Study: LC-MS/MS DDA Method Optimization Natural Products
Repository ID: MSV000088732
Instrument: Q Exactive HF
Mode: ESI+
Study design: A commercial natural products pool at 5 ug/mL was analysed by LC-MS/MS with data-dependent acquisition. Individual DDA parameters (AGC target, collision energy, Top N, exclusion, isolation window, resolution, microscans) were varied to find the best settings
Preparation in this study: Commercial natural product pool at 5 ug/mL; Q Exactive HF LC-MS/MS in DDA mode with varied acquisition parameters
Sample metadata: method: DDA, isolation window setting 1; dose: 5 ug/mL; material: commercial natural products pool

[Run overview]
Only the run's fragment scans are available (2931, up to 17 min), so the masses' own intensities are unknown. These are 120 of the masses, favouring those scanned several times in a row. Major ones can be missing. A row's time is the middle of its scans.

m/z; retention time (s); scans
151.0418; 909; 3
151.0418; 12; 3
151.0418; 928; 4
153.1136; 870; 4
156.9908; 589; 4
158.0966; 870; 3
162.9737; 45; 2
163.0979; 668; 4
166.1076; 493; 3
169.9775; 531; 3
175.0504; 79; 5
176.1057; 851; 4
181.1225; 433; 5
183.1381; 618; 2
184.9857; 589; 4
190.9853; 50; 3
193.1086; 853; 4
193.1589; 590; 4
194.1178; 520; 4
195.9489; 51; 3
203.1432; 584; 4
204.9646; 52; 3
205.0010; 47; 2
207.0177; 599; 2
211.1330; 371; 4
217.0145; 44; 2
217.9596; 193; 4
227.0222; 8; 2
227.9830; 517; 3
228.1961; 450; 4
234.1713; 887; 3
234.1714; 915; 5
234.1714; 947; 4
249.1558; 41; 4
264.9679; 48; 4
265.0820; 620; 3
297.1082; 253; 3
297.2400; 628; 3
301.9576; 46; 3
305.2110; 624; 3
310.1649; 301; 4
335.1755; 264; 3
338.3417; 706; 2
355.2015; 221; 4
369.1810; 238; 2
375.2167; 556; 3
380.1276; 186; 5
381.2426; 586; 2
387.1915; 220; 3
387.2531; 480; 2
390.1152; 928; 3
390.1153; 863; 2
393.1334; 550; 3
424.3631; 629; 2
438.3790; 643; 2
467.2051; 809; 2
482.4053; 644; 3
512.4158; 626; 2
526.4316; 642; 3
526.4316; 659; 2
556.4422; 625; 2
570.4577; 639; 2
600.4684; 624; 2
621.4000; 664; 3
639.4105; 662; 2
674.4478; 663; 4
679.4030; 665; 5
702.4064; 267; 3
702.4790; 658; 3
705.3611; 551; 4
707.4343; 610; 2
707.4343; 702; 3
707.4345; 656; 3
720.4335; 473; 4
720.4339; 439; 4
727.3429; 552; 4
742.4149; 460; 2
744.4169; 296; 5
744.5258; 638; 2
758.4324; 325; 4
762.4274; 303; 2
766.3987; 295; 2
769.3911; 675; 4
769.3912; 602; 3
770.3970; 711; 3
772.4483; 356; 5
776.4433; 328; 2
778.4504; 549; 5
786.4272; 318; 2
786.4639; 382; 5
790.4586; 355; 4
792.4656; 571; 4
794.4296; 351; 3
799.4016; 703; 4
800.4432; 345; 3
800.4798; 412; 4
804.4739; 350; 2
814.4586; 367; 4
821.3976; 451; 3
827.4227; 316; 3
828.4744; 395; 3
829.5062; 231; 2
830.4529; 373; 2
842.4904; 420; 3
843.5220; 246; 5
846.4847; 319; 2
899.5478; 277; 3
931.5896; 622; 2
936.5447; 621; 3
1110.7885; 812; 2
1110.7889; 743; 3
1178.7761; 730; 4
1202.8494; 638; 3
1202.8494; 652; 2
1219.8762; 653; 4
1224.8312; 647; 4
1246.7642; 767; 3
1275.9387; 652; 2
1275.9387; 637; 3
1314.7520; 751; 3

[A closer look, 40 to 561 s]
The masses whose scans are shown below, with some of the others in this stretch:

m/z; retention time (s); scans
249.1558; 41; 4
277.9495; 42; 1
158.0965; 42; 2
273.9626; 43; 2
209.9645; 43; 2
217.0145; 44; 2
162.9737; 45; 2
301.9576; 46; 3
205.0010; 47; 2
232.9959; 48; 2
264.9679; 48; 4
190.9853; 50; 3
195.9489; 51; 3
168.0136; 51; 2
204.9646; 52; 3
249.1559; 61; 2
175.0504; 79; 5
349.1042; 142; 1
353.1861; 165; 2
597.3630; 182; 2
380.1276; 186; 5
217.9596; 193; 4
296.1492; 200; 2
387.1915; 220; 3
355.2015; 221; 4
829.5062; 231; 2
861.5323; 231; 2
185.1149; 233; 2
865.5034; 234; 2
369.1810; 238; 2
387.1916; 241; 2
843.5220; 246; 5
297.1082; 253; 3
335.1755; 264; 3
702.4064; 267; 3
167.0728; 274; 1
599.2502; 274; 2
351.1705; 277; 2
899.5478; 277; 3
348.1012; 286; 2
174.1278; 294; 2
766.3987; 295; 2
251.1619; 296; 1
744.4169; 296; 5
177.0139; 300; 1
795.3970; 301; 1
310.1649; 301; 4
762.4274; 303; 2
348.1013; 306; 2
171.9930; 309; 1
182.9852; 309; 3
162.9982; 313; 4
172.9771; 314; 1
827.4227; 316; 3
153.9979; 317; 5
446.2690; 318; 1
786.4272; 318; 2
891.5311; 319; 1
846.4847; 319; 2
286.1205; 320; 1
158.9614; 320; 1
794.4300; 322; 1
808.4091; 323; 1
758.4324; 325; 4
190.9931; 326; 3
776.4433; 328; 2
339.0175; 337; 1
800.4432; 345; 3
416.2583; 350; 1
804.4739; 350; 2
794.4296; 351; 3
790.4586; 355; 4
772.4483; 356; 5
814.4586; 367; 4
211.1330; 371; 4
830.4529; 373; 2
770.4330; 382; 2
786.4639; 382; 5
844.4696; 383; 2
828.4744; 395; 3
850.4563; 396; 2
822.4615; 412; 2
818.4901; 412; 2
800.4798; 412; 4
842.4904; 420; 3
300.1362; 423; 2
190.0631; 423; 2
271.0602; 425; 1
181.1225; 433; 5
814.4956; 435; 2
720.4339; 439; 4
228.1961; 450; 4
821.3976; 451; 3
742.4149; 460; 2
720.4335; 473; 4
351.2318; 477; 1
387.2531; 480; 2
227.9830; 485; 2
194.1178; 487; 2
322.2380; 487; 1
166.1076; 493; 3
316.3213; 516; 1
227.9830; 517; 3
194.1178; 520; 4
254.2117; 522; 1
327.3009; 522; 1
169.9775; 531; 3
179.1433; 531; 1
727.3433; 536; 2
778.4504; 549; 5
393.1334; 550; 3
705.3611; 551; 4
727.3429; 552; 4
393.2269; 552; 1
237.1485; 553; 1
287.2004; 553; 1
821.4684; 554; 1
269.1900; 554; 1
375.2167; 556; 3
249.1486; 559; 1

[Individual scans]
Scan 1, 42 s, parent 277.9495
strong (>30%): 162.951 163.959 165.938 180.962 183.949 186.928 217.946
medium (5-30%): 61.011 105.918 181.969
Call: Reads as inorganic or metal-containing ion. (p = 0.80)

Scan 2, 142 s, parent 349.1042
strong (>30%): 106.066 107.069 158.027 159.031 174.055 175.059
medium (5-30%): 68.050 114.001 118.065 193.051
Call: By mass alone: 118.065 C8H8N+, 106.066 C7H8N+. No formula scored well. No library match.

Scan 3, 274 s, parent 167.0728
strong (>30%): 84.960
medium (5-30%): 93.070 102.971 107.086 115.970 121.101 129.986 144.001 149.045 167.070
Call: No formula scored well. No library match.

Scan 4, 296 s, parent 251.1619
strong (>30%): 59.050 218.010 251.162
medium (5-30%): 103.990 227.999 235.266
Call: Tentative composition C13H24NaO3+.

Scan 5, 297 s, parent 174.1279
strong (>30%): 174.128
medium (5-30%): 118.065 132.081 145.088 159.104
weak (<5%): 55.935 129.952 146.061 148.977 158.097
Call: [M+H]+ of C12H15N, probably 2,2,4-Trimethyl-1,2-dihydroquinoline, CC1=CC(C)(C)Nc2ccccc21. (p = 0.87). Likely class: Quinolines and derivatives.
Possible structures for C12H15N [M+H]+ (probability):
0.87 2,2,4-Trimethyl-1,2-dihydroquinoline, CC1=CC(C)(C)Nc2ccccc21
0.13 something else
Annotated peaks:
174.128 C12H16N+ (precursor)
159.104 C11H13N+•
158.097 C11H12N+
145.088 C10H11N+•
132.081 C9H10N+
118.065 C8H8N+

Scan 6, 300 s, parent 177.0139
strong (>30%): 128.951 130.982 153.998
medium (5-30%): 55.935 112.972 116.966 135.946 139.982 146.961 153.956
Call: Reads as inorganic or metal-containing ion. (p = 0.80)

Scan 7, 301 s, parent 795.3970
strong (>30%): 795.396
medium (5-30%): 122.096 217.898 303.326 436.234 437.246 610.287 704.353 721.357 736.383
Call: Tentative composition C45H55N4O9+. This scan alone may not settle the call.

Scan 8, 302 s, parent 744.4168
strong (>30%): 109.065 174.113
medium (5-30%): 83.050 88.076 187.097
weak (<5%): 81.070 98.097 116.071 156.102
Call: Tentatively Leucomycin A9, COC1C(O)CC(=O)OC(C)CC=CC=CC(O)C(C)CC(CC=O)C1OC1OC(C)C(OC2CC(C)(O)C(OC(C)=O)C(C)O2)C(N(C)C)C1O (C37H61NO14, [M+H]+). (p = 0.69). Likely class: Organooxygen compounds.
Possible structures for C37H61NO14 [M+H]+ (probability):
0.69 Leucomycin A9, COC1C(O)CC(=O)OC(C)CC=CC=CC(O)C(C)CC(CC=O)C1OC1OC(C)C(OC2CC(C)(O)C(OC(C)=O)C(C)O2)C(N(C)C)C1O
0.04 COC1C(OC(C)=O)CC(=O)OC(C)CC=CC=CC(O)C(C)CC(CC=O)C1OC1OC(C)C(OC2CC(C)(O)C(O)C(C)O2)C(N(C)C)C1O
0.27 something else
Annotated peaks:
187.097 C9H15O4+
174.113 C8H16NO3+
156.102 C8H14NO2+
109.065 C7H9O+
98.097 C6H12N+
88.076 C4H10NO+
83.050 C5H7O+

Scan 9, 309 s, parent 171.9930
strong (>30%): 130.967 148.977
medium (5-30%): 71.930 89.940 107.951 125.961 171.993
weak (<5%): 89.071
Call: Reads as inorganic or metal-containing ion. (p = 0.80)

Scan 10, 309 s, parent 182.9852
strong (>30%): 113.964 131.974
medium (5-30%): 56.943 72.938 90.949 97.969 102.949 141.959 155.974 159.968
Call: Reads as inorganic or metal-containing ion. (p = 0.80)

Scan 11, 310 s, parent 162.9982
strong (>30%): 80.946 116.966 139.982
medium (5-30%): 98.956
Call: Reads as inorganic or metal-containing ion. (p = 0.80)

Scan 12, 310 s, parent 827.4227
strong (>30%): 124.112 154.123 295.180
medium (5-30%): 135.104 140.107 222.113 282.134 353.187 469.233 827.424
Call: Ion C46H59N4O10+, likely [M+H]+ of C46H58N4O10; structure open. (p = 0.86).
Possible structures for C46H58N4O10 [M+H]+ (probability):
0.10 CCC1(O)CC2CN(CCc3c([nH]c4ccccc34)C(C(=O)OC)(c3cc4c(cc3OC)N(C)C3C(O)(C(=O)OC)C(OC(C)=O)C5(CC)C=CC[N+]6([O-])CCC43C56)C2)C1
0.07 CCC1(O)CC2CC(C(=O)OC)(c3cc4c(cc3OC)N(C)C3C(O)(C(=O)OC)C(OC(C)=O)C5(CC)C=CCN6CCC43C65)c3[nH]c4ccccc4c3CC[N+]([O-])(C2)C1
0.07 CCC1(O)CC2CN(CCc3c([nH]c4ccccc34)C(C(=O)OC)(c3cc4c(cc3OC)N(C)C3C(O)(C(=O)OC)C(OC(=O)CO)C5(CC)C=CCN6CCC43C65)C2)C1
0.76 something else
Annotated peaks:
827.424 C46H59N4O10+ (precursor)
469.233 C26H33N2O6+
353.187 C21H25N2O3+
295.180 C19H23N2O+
282.134 C14H20NO5+
222.113 C12H16NO3+
154.123 C9H16NO+
140.107 C8H14NO+
135.104 C9H13N+•
124.112 C8H14N+

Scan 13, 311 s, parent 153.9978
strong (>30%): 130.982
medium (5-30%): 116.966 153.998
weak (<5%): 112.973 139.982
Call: Reads as inorganic or metal-containing ion. (p = 0.80)

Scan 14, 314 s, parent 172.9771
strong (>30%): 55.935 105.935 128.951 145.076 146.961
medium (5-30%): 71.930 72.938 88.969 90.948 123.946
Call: Reads as inorganic or metal-containing ion. (p = 0.80)

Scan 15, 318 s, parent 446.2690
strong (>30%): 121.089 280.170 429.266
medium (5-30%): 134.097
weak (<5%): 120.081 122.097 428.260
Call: Tentatively CN(C)c1ccc(C2CC3(C)C(CCC3(O)C#CCO)C3CCC4=CC(=O)CCC4=C23)cc1 or a related isomer (C29H35NO3, [M+H]+). (p = 0.50).
Possible structures for C29H35NO3 [M+H]+ (probability):
0.16 CN(C)c1ccc(C2CC3(C)C(CCC3(O)C#CCO)C3CCC4=CC(=O)CCC4=C23)cc1
0.13 CC#CC1(O)CCC2C3CCC4=CC(=O)CCC4=C3C(c3ccc([N+](C)(C)[O-])cc3)CC21C
0.05 CC#CC1(O)CCC2C3CCC4=CC(=O)CCC4=C3C(c3ccc(N(C)C)cc3)OCC21C
0.03 CC#CC1(O)OCCC2C3CCC4=CC(=O)CCC4=C3C(c3ccc(N(C)C)cc3)CC21C
0.03 CN(C)c1ccc(C2CC3(C)C(CCC34CCC(=O)O4)C3CCC4=CC(=O)CCC4=C23)cc1
0.60 something else
Annotated peaks:
429.266 C29H35NO2+•
280.170 C19H22NO+
134.097 C9H12N+
121.089 C8H11N+•
120.081 C8H10N+

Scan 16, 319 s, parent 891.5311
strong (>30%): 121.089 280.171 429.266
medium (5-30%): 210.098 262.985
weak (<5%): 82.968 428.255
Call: Comes out with scan 15, and together they fit one molecule, C29H35NO3, as [M+H]+ there and [2M+H]+ here. So this ion is probably C58H71N2O6+.

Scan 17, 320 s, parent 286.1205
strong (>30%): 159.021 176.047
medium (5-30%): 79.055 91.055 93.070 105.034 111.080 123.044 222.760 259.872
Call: Formula candidates: C13H21NO4P+, score 0.57; C14H21ClNO3+, score 0.11. Under C13H21NO4P+: peaks explained: 176.047 C6H11NO3P+, 159.021 C6H8O3P+, 111.080 C7H11O+, 105.034 C7H5O+, 93.070 C7H9+, 91.055 C7H7+, 79.055 C6H7+. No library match.

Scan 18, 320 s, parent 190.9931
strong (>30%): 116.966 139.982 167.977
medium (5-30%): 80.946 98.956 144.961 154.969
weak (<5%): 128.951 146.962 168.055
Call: Reads as inorganic or metal-containing ion. (p = 0.80)

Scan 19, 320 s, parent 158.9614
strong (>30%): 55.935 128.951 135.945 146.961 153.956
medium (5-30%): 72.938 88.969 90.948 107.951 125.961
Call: Reads as salt cluster ion. (p = 0.80)

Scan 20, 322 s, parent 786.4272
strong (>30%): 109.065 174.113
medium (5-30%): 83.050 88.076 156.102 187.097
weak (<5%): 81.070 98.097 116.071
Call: Ion C39H64NO15+, likely [M+H]+ of C39H63NO15; structure open. (p = 1.00). Likely class: Carboxylic acids and derivatives.
Annotated peaks:
187.097 C9H15O4+
174.113 C8H16NO3+
156.102 C8H14NO2+
116.071 C5H10NO2+
109.065 C7H9O+
98.097 C6H12N+
88.076 C4H10NO+
83.050 C5H7O+

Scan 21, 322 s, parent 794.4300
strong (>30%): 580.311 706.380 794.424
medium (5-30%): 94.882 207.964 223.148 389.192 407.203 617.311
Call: Ion C39H65NNaO14+, likely [M+Na]+ of C39H65NO14; structure open. (p = 0.98). Likely class: Organooxygen compounds.
Possible structures for C39H65NO14 [M+Na]+ (probability):
0.08 CCCC(=O)OC1(C)CC(OC2C(C)OC(OC3C(CC=O)CC(C)C(O)C=CC=CCC(C)OC(=O)CC(O)C3OC)C(O)C2N(C)C)OC(C)C1O
0.07 Leucomycin A5, CCCC(=O)OC1C(C)OC(OC2C(C)OC(OC3C(CC=O)CC(C)C(O)C=CC=CCC(C)OC(=O)CC(O)C3OC)C(O)C2N(C)C)CC1(C)O
0.85 something else
Annotated peaks:
794.424 C39H65NNaO14+ (precursor)
223.148 C17H19+

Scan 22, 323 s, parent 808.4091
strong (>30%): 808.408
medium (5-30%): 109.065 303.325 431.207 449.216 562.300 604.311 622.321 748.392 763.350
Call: Appears at about the same time as scan 20, and together they fit one molecule, C39H63NO15, as [M+H]+ there and [M+Na]+ here. Tentatively Leucomycin A8, COC1C(OC(C)=O)CC(=O)OC(C)CC=CC=CC(O)C(C)CC(CC=O)C1OC1OC(C)C(OC2CC(C)(O)C(OC(C)=O)C(C)O2)C(N(C)C)C1O or a related isomer (C39H63NO15, [M+Na]+). (p = 0.52).
Possible structures for C39H63NO15 [M+Na]+ (probability):
0.25 Leucomycin A8, COC1C(OC(C)=O)CC(=O)OC(C)CC=CC=CC(O)C(C)CC(CC=O)C1OC1OC(C)C(OC2CC(C)(O)C(OC(C)=O)C(C)O2)C(N(C)C)C1O
0.15 COC1C(O)CC(=O)OC(C)CC=CC=CC(OC(C)=O)C(C)CC(CC=O)C1OC1OC(C)C(OC2CC(C)(O)C(OC(C)=O)C(C)O2)C(N(C)C)C1O
0.12 COC1C(OC(C)=O)CC(=O)OC(C)CC=CC=CC(O)C(C)CC(CC=O)C1OC1OC(C)C(OC2CC(C)(OC(C)=O)C(O)C(C)O2)C(N(C)C)C1O
0.48 something else
Annotated peaks:
808.408 C39H63NNaO15+ (precursor)
748.392 C39H58NO13+
622.321 C30H49NNaO11+
562.300 C28H45NNaO9+
449.216 C22H34NaO8+
431.207 C24H31O7+
109.065 C7H9O+

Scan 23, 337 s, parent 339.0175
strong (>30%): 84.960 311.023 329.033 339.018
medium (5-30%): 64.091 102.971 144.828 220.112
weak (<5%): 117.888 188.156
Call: Reads as metal adduct ion. (p = 0.52)

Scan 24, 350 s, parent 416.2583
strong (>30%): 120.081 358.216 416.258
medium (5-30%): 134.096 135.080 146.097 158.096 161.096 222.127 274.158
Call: Tentatively Metapristone, CC#CC1(O)CCC2C3CCC4=CC(=O)CCC4=C3C(c3ccc(NC)cc3)CC21C (C28H33NO2, [M+H]+). (p = 0.61). Likely class: Steroids and steroid derivatives.
Possible structures for C28H33NO2 [M+H]+ (probability):
0.61 Metapristone, CC#CC1(O)CCC2C3CCC4=CC(=O)CCC4=C3C(c3ccc(NC)cc3)CC21C
0.39 something else
Annotated peaks:
416.258 C28H34NO2+ (precursor)
358.216 C25H28NO+
222.127 C16H16N+
161.096 C11H13O+
158.096 C11H12N+
146.097 C10H12N+
135.080 C9H11O+
134.096 C9H12N+
120.081 C8H10N+

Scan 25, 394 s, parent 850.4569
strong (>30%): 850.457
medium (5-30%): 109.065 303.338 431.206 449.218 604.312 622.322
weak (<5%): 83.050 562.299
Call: C42H69NO15, [M+Na]+: josamycin or an isomer (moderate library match). COC1C(OC(C)=O)CC(=O)OC(C)CC=CC=CC(O)C(C)CC(CC=O)C1OC1OC(C)C(OC2CC(C)(O)C(OC(=O)CC(C)C)C(C)O2)C(N(C)C)C1O.
Annotated peaks:
850.457 C42H69NNaO15+ (precursor)
562.299 C28H45NNaO9+
449.218 C24H33O8+
431.206 C22H32NaO7+
109.065 C7H9O+
83.050 C5H7O+

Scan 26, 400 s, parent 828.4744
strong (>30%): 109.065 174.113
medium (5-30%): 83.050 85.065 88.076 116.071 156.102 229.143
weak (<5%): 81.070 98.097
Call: Elutes with scan 25, and together they fit one molecule, C42H69NO15, as [M+Na]+ there and [M+H]+ here. Level 2: josamycin | C42H69NO15 | [M+H]+ | COC1C(OC(C)=O)CC(=O)OC(C)CC=CC=CC(O)C(C)CC(CC=O)C1OC1OC(C)C(OC2CC(C)(O)C(OC(=O)CC(C)C)C(C)O2)C(N(C)C)C1O No standard was run, so an isomer is possible.
Annotated peaks:
229.143 C12H21O4+ (*C1CC(C)(O)C(OC(=O)CC(C)C)C(C)O1)
174.113 C8H16NO3+
156.102 C8H14NO2+
116.071 C5H10NO2+
109.065 C7H9O+
98.097 C6H12N+
88.076 C4H10NO+
85.065 C5H9O+ (*C(=O)CC(C)C)
83.050 C5H7O+
81.070 C6H9+

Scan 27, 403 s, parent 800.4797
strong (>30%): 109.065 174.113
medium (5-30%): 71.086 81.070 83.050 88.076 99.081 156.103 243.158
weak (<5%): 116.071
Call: Level 3: related to the [M+H]+ ion of Turimycin H-5, COC1C(O)CC(=O)OC(C)CC=CC=CC(O)C(C)CC(CC=O)C1OC1OC(C)C(OC2CC(C)(O)C(OC(=O)CC(C)C)C(C)O2)C(N(C)C)C1O, with +CH2 (+14.0157 Da). 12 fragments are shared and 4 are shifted. Formula C41H69NO14, [M+H]+. Probably one more CH2 (methylated form or homolog); the site is not known.
Annotated peaks:
243.158 C13H23O4+
174.113 C8H16NO3+
156.103 C8H14NO2+
116.071 C5H10NO2+
109.065 C7H9O+
99.081 C6H11O+
88.076 C4H10NO+
83.050 C5H7O+
81.070 C6H9+
71.086 C5H11+

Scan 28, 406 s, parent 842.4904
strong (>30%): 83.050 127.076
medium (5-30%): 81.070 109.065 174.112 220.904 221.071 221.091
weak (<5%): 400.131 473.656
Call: Ion C43H72NO15+, likely [M+H]+ of C43H71NO15; structure open. (p = 0.97). Likely class: Carboxylic acids and derivatives.
Possible structures for C43H71NO15 [M+H]+ (probability):
0.16 CCC(=O)OC1CC(=O)OC(C)CC=CC=CC(O)C(C)CC(CC=O)C(OC2OC(C)C(OC3CC(C)(O)C(OC(=O)CC(C)C)C(C)O3)C(N(C)C)C2O)C1OC
0.05 CCC(=O)OC1CC(=O)OC(C)CC(O)=CC=CCC(C)CC(CC=O)C(OC2OC(C)C(OC3CC(C)(O)C(OC(=O)CC(C)C)C(C)O3)C(N(C)C)C2O)C1OC
0.79 something else
Annotated peaks:
174.112 C8H16NO3+
127.076 C7H11O2+
109.065 C7H9O+
83.050 C5H7O+
81.070 C6H9+

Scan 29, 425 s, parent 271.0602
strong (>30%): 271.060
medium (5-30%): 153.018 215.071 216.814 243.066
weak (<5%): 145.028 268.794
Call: Ion formula C15H11O5+; adduct and structure open.

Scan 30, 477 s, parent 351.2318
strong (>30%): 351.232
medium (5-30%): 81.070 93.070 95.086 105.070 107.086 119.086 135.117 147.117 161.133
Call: Ion formula C24H31O2+; adduct and structure open. (p = 1.00).
Annotated peaks:
351.232 C24H31O2+ (precursor)
161.133 C12H17+
147.117 C11H15+
135.117 C10H15+
119.086 C9H11+
107.086 C8H11+
105.070 C8H9+
95.086 C7H11+
93.070 C7H9+
81.070 C6H9+

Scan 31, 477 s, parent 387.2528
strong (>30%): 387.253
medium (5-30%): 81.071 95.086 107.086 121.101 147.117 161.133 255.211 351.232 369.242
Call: Putatively Bufalin (C24H34O4, [M+H]+): CC12CCC(O)CC1CCC1C2CCC2(C)C(c3ccc(=O)oc3)CCC12O Isomers are not excluded. (Steroids and steroid derivatives).
Annotated peaks:
387.253 C24H35O4+ (precursor)
369.242 C24H33O3+
351.232 C24H31O2+
255.211 C19H27+
161.133 C12H17+
147.117 C11H15+
121.101 C9H13+
107.086 C8H11+
95.086 C7H11+
81.071 C6H9+

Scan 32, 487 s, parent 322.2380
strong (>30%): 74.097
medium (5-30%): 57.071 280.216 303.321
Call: Ion formula C19H32NO3+; adduct and structure open. (p = 0.98).
Annotated peaks:
74.097 C4H12N+
57.071 C4H9+

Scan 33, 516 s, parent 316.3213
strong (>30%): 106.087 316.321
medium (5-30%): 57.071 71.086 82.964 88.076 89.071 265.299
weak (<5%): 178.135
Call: Ion formula C19H42NO2+; adduct and structure open. (p = 1.00).
Annotated peaks:
316.321 C19H42NO2+ (precursor)
71.086 C5H11+
57.071 C4H9+

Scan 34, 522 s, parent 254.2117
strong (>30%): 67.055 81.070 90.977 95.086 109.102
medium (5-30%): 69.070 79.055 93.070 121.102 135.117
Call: Ion formula C15H28NO2+; adduct and structure open. (p = 1.00).
Annotated peaks:
135.117 C10H15+
121.102 C9H13+
109.102 C8H13+
95.086 C7H11+
93.070 C7H9+
81.070 C6H9+
79.055 C6H7+
69.070 C5H9+
67.055 C5H7+

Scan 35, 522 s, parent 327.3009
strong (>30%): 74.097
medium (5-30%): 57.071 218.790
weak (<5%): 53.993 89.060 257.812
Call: Ion formula C19H39N2O2+; adduct and structure open. (p = 0.99).
Possible structures for C19H38N2O2 [M+H]+ (probability):
0.16 N,N,N',N'-tetraethylundecanediamide, CCN(CC)C(=O)CCCCCCCCCC(=O)N(CC)CC
0.84 something else
Annotated peaks:
74.097 C4H12N+
57.071 C4H9+

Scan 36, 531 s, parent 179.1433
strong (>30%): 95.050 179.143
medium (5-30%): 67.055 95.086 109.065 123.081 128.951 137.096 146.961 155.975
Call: Ion formula C12H19O+; adduct and structure open. (p = 1.00).
Possible structures for C12H18O [M+H]+ (probability):
0.07 CCCCCCCC1=CC=CC1=O (in silico)
0.03 3a,7,7-trimethyl-4,5,6,7a-tetrahydroinden-1-one, CC1(C)CCCC2(C)C=CC(=O)C12
0.90 something else
Annotated peaks:
179.143 C12H19O+ (precursor)
137.096 C9H13O+
123.081 C8H11O+
109.065 C7H9O+
95.086 C7H11+
95.050 C6H7O+
67.055 C5H7+

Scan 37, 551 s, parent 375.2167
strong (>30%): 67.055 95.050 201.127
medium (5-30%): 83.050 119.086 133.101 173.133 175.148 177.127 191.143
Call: Ion formula C22H31O5+; adduct and structure open. (p = 1.00). Likely class: Prenol lipids.
Annotated peaks:
201.127 C14H17O+
191.143 C13H19O+
177.127 C12H17O+
175.148 C13H19+
173.133 C13H17+
133.101 C10H13+
119.086 C9H11+
95.050 C6H7O+
83.050 C5H7O+
67.055 C5H7+

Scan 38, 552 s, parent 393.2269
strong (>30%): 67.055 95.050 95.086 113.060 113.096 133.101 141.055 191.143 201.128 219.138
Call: Putatively Forskolin (C22H34O7, [M+H-H2O]+): C12(O)C(=O)CC(C)(C=C)OC1(C)C(OC(C)=O)C(O)C1C(C)(C)CCC(O)C12C.
Annotated peaks:
219.138 C14H19O2+
201.128 C14H17O+
191.143 C13H19O+
141.055 C7H9O3+
133.101 C10H13+
113.096 C7H13O+
113.060 C6H9O2+
95.086 C7H11+
95.050 C6H7O+
67.055 C5H7+

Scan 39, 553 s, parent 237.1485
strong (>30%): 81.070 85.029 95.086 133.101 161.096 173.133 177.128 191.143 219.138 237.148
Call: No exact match. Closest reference: Dihydroartemisinin, CC1CCC2C(C)C(O)OC3OC4(C)CCC1C32OO4 ([M+H-2H2O]+ 249.1485), shifted by -12.0000 (-C). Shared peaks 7, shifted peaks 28. Ion formula C14H21O3+. The scaffold is a hypothesis.
Annotated peaks:
237.148 C14H21O3+ (precursor)
219.138 C14H19O2+
191.143 C13H19O+
177.128 C12H17O+
173.133 C13H17+
161.096 C11H13O+
133.101 C10H13+
95.086 C7H11+
81.070 C6H9+

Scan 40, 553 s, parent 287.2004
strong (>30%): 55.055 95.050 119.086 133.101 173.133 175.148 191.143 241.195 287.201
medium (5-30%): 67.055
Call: Ion formula C19H27O2+; adduct and structure open. (p = 0.99).
Possible structures for C19H28O3 [M+H-H2O]+ (probability):
0.10 CCCCC1=C(C)C(O)(C=CC(C)=CC=O)C(C)(C)CC1=O
0.90 something else
Annotated peaks:
287.201 C19H27O2+ (precursor)
241.195 C18H25+
191.143 C13H19O+
175.148 C13H19+
173.133 C13H17+
133.101 C10H13+
119.086 C9H11+
95.050 C6H7O+
67.055 C5H7+
55.055 C4H7+

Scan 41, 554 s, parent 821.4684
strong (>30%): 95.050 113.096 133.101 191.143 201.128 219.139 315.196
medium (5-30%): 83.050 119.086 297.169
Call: Comes out with scan 38, and the two masses fit one molecule, C22H34O7, as [M+H-H2O]+ there and [2M+H]+ here. That would make the ion C44H69O14+.
Annotated peaks:
315.196 C20H27O3+
219.139 C14H19O2+
201.128 C14H17O+
191.143 C13H19O+
133.101 C10H13+
119.086 C9H11+
113.096 C7H13O+
95.050 C6H7O+
83.050 C5H7O+

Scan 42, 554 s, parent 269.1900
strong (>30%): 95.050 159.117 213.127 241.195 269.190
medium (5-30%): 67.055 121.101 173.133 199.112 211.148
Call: Ion formula C19H25O+; adduct and structure open. (p = 1.00).
Annotated peaks:
269.190 C19H25O+ (precursor)
241.195 C18H25+
213.127 C15H17O+
211.148 C16H19+
199.112 C14H15O+
173.133 C13H17+
159.117 C12H15+
121.101 C9H13+
95.050 C6H7O+
67.055 C5H7+

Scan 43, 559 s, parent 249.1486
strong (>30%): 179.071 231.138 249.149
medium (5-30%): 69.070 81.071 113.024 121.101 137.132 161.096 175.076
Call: Ion C15H21O3+, likely [M+H]+ of C15H20O3; structure open. (p = 0.75).
Annotated peaks:
249.149 C15H21O3+ (precursor)
231.138 C15H19O2+
179.071 C10H11O3+
175.076 C11H11O2+
161.096 C11H13O+
137.132 C10H17+
121.101 C9H13+
113.024 C5H5O3+
81.071 C6H9+
69.070 C5H9+

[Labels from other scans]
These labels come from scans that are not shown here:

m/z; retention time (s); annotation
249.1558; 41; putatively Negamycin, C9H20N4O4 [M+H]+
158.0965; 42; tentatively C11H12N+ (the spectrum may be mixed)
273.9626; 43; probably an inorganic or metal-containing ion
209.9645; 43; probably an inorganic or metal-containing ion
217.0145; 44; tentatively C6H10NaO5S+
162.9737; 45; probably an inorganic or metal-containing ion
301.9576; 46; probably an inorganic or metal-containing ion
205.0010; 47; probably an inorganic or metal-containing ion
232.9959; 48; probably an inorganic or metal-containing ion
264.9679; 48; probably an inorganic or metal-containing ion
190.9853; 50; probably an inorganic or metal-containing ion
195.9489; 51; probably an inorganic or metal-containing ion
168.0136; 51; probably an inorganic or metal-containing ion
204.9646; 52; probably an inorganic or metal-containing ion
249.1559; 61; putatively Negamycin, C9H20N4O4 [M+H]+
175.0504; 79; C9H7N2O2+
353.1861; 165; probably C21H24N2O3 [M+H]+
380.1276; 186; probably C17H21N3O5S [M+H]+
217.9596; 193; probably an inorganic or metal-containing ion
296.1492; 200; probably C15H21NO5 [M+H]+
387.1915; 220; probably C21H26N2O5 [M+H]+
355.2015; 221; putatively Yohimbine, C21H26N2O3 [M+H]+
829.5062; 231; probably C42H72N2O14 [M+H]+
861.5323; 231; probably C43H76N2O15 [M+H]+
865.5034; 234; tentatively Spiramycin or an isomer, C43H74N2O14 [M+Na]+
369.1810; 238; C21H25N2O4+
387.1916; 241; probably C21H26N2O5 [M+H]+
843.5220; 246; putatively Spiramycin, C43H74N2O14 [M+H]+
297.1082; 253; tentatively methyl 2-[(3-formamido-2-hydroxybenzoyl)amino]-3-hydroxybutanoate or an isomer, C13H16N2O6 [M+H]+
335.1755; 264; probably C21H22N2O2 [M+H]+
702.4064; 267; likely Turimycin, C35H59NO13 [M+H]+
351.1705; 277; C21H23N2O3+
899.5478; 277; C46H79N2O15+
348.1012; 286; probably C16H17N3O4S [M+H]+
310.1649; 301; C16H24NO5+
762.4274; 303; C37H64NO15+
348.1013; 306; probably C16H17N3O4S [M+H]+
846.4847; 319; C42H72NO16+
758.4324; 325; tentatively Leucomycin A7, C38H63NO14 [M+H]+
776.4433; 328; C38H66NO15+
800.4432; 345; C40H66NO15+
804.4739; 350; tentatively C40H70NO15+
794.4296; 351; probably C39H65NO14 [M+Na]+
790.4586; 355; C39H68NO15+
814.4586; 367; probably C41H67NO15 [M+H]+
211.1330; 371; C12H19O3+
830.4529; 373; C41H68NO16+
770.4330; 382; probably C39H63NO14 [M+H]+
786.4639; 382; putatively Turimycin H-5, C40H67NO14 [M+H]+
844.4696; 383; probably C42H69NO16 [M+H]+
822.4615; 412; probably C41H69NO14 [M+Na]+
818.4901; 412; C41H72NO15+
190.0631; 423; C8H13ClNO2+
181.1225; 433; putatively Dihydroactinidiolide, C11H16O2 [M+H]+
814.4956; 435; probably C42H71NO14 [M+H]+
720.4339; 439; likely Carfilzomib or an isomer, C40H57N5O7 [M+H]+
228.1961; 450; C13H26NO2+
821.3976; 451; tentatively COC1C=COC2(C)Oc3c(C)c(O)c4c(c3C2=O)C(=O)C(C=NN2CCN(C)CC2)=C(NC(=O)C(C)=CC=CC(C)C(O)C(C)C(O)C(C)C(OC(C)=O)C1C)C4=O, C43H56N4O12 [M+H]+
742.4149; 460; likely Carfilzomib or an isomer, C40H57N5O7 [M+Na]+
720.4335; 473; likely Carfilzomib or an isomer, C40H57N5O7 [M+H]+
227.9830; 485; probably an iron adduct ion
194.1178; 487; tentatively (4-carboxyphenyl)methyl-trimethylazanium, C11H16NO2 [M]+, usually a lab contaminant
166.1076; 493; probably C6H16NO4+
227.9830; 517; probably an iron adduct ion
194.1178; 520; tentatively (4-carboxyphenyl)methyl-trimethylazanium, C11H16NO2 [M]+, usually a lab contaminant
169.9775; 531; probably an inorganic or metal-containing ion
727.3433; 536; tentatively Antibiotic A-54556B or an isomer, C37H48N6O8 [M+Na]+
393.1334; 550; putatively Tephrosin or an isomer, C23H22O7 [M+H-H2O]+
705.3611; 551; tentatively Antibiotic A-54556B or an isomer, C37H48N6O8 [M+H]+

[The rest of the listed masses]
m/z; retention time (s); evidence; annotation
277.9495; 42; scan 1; probably an inorganic or metal-containing ion
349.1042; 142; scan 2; unlabelled
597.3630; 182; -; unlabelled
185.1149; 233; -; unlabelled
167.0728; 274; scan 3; unlabelled
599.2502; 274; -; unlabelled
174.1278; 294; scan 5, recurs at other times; likely 2,2,4-Trimethyl-1,2-dihydroquinoline, C12H15N [M+H]+, usually a lab contaminant (perhaps background, or a peak's tail)
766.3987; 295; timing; probably [M+Na]+ of the molecule that gives 744.4169 (tentatively Leucomycin A9)
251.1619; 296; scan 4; tentatively C13H24NaO3+
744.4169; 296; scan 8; tentatively Leucomycin A9, C37H61NO14 [M+H]+
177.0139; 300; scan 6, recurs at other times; probably an inorganic or metal-containing ion (perhaps background, or a peak's tail)
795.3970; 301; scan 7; tentatively C45H55N4O9+
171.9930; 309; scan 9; probably an inorganic or metal-containing ion
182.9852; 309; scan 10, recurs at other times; probably an inorganic or metal-containing ion (perhaps background, or a peak's tail)
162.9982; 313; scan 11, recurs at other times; probably an inorganic or metal-containing ion (perhaps background, or a peak's tail)
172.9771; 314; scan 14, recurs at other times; probably an inorganic or metal-containing ion (perhaps background, or a peak's tail)
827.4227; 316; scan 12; probably C46H58N4O10 [M+H]+
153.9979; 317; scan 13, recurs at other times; probably an inorganic or metal-containing ion (perhaps background, or a peak's tail)
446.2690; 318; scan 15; tentatively CN(C)c1ccc(C2CC3(C)C(CCC3(O)C#CCO)C3CCC4=CC(=O)CCC4=C23)cc1 or an isomer, C29H35NO3 [M+H]+
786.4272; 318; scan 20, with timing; probably [M+H]+ of the molecule that gives 808.4091 (tentatively Leucomycin A8 or an isomer)
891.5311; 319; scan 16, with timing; probably [2M+H]+ of the molecule that gives 446.2690 (C29H35NO3)
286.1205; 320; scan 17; unlabelled
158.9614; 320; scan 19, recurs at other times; probably a salt cluster ion (perhaps background, or a peak's tail)
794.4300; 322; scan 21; probably C39H65NO14 [M+Na]+
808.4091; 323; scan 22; tentatively Leucomycin A8 or an isomer, C39H63NO15 [M+Na]+
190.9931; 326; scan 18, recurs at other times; probably an inorganic or metal-containing ion (perhaps background, or a peak's tail)
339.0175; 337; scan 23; probably a metal adduct ion
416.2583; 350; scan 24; tentatively Metapristone, C28H33NO2 [M+H]+
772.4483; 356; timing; probably [M+H]+ of the molecule that gives 794.4296 (C39H65NO14)
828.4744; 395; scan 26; putatively josamycin, C42H69NO15 [M+H]+
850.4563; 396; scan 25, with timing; probably [M+Na]+ of the molecule that gives 828.4744 (putatively josamycin)
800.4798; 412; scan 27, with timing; probably [M+H]+ of the molecule that gives 822.4615 (C41H69NO14)
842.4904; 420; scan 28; probably C43H71NO15 [M+H]+
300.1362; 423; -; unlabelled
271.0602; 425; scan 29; probably C15H11O5+
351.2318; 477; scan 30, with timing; probably [M+H-2H2O]+ of the molecule that gives 387.2531 (putatively Bufalin)
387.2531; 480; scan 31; putatively Bufalin, C24H34O4 [M+H]+
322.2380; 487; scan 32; C19H32NO3+
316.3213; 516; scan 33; C19H42NO2+
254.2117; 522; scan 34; C15H28NO2+
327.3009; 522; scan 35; C19H39N2O2+
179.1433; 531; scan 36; C12H19O+
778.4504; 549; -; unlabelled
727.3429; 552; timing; probably [M+Na]+ of the molecule that gives 705.3611 (tentatively Antibiotic A-54556B or an isomer)
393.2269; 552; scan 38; putatively Forskolin, C22H34O7 [M+H-H2O]+
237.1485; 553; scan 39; C14H21O3+
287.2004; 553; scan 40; C19H27O2+
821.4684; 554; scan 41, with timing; probably [2M+H]+ of the molecule that gives 393.2269 (putatively Forskolin)
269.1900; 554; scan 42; C19H25O+
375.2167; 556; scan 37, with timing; probably [M+H-2H2O]+ of the molecule that gives 393.2269 (putatively Forskolin)
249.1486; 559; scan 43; probably C15H20O3 [M+H]+

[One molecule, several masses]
- At 296 s, 2 masses probably come from one molecule, tentatively Leucomycin A9 (C37H61NO14): 744.4169 [M+H]+ and 766.3987 [M+Na]+.
- At 318 s, 2 masses probably come from one molecule, tentatively CN(C)c1ccc(C2CC3(C)C(CCC3(O)C#CCO)C3CCC4=CC(=O)CCC4=C23)cc1 or an isomer (C29H35NO3): 446.2690 [M+H]+ and 891.5311 [2M+H]+.
- At 323 s, 2 masses probably come from one molecule, tentatively Leucomycin A8 or an isomer (C39H63NO15): 808.4091 [M+Na]+ and 786.4272 [M+H]+.
- At 351 s, 2 masses probably come from one molecule, C39H65NO14: 794.4296 [M+Na]+ and 772.4483 [M+H]+.
- At 395 s, 2 masses probably come from one molecule, putatively josamycin (C42H69NO15): 828.4744 [M+H]+ and 850.4563 [M+Na]+.
- At 412 s, 2 masses probably come from one molecule, C41H69NO14: 822.4615 [M+Na]+ and 800.4798 [M+H]+.
- At 480 s, 2 masses probably come from one molecule, putatively Bufalin (C24H34O4): 387.2531 [M+H]+ and 351.2318 [M+H-2H2O]+.
- At 551 s, 2 masses probably come from one molecule, tentatively Antibiotic A-54556B or an isomer (C37H48N6O8): 705.3611 [M+H]+ and 727.3429 [M+Na]+.
- At 552 s, 3 masses probably come from one molecule, putatively Forskolin (C22H34O7): 393.2269 [M+H-H2O]+, 375.2167 [M+H-2H2O]+ and 821.4684 [2M+H]+.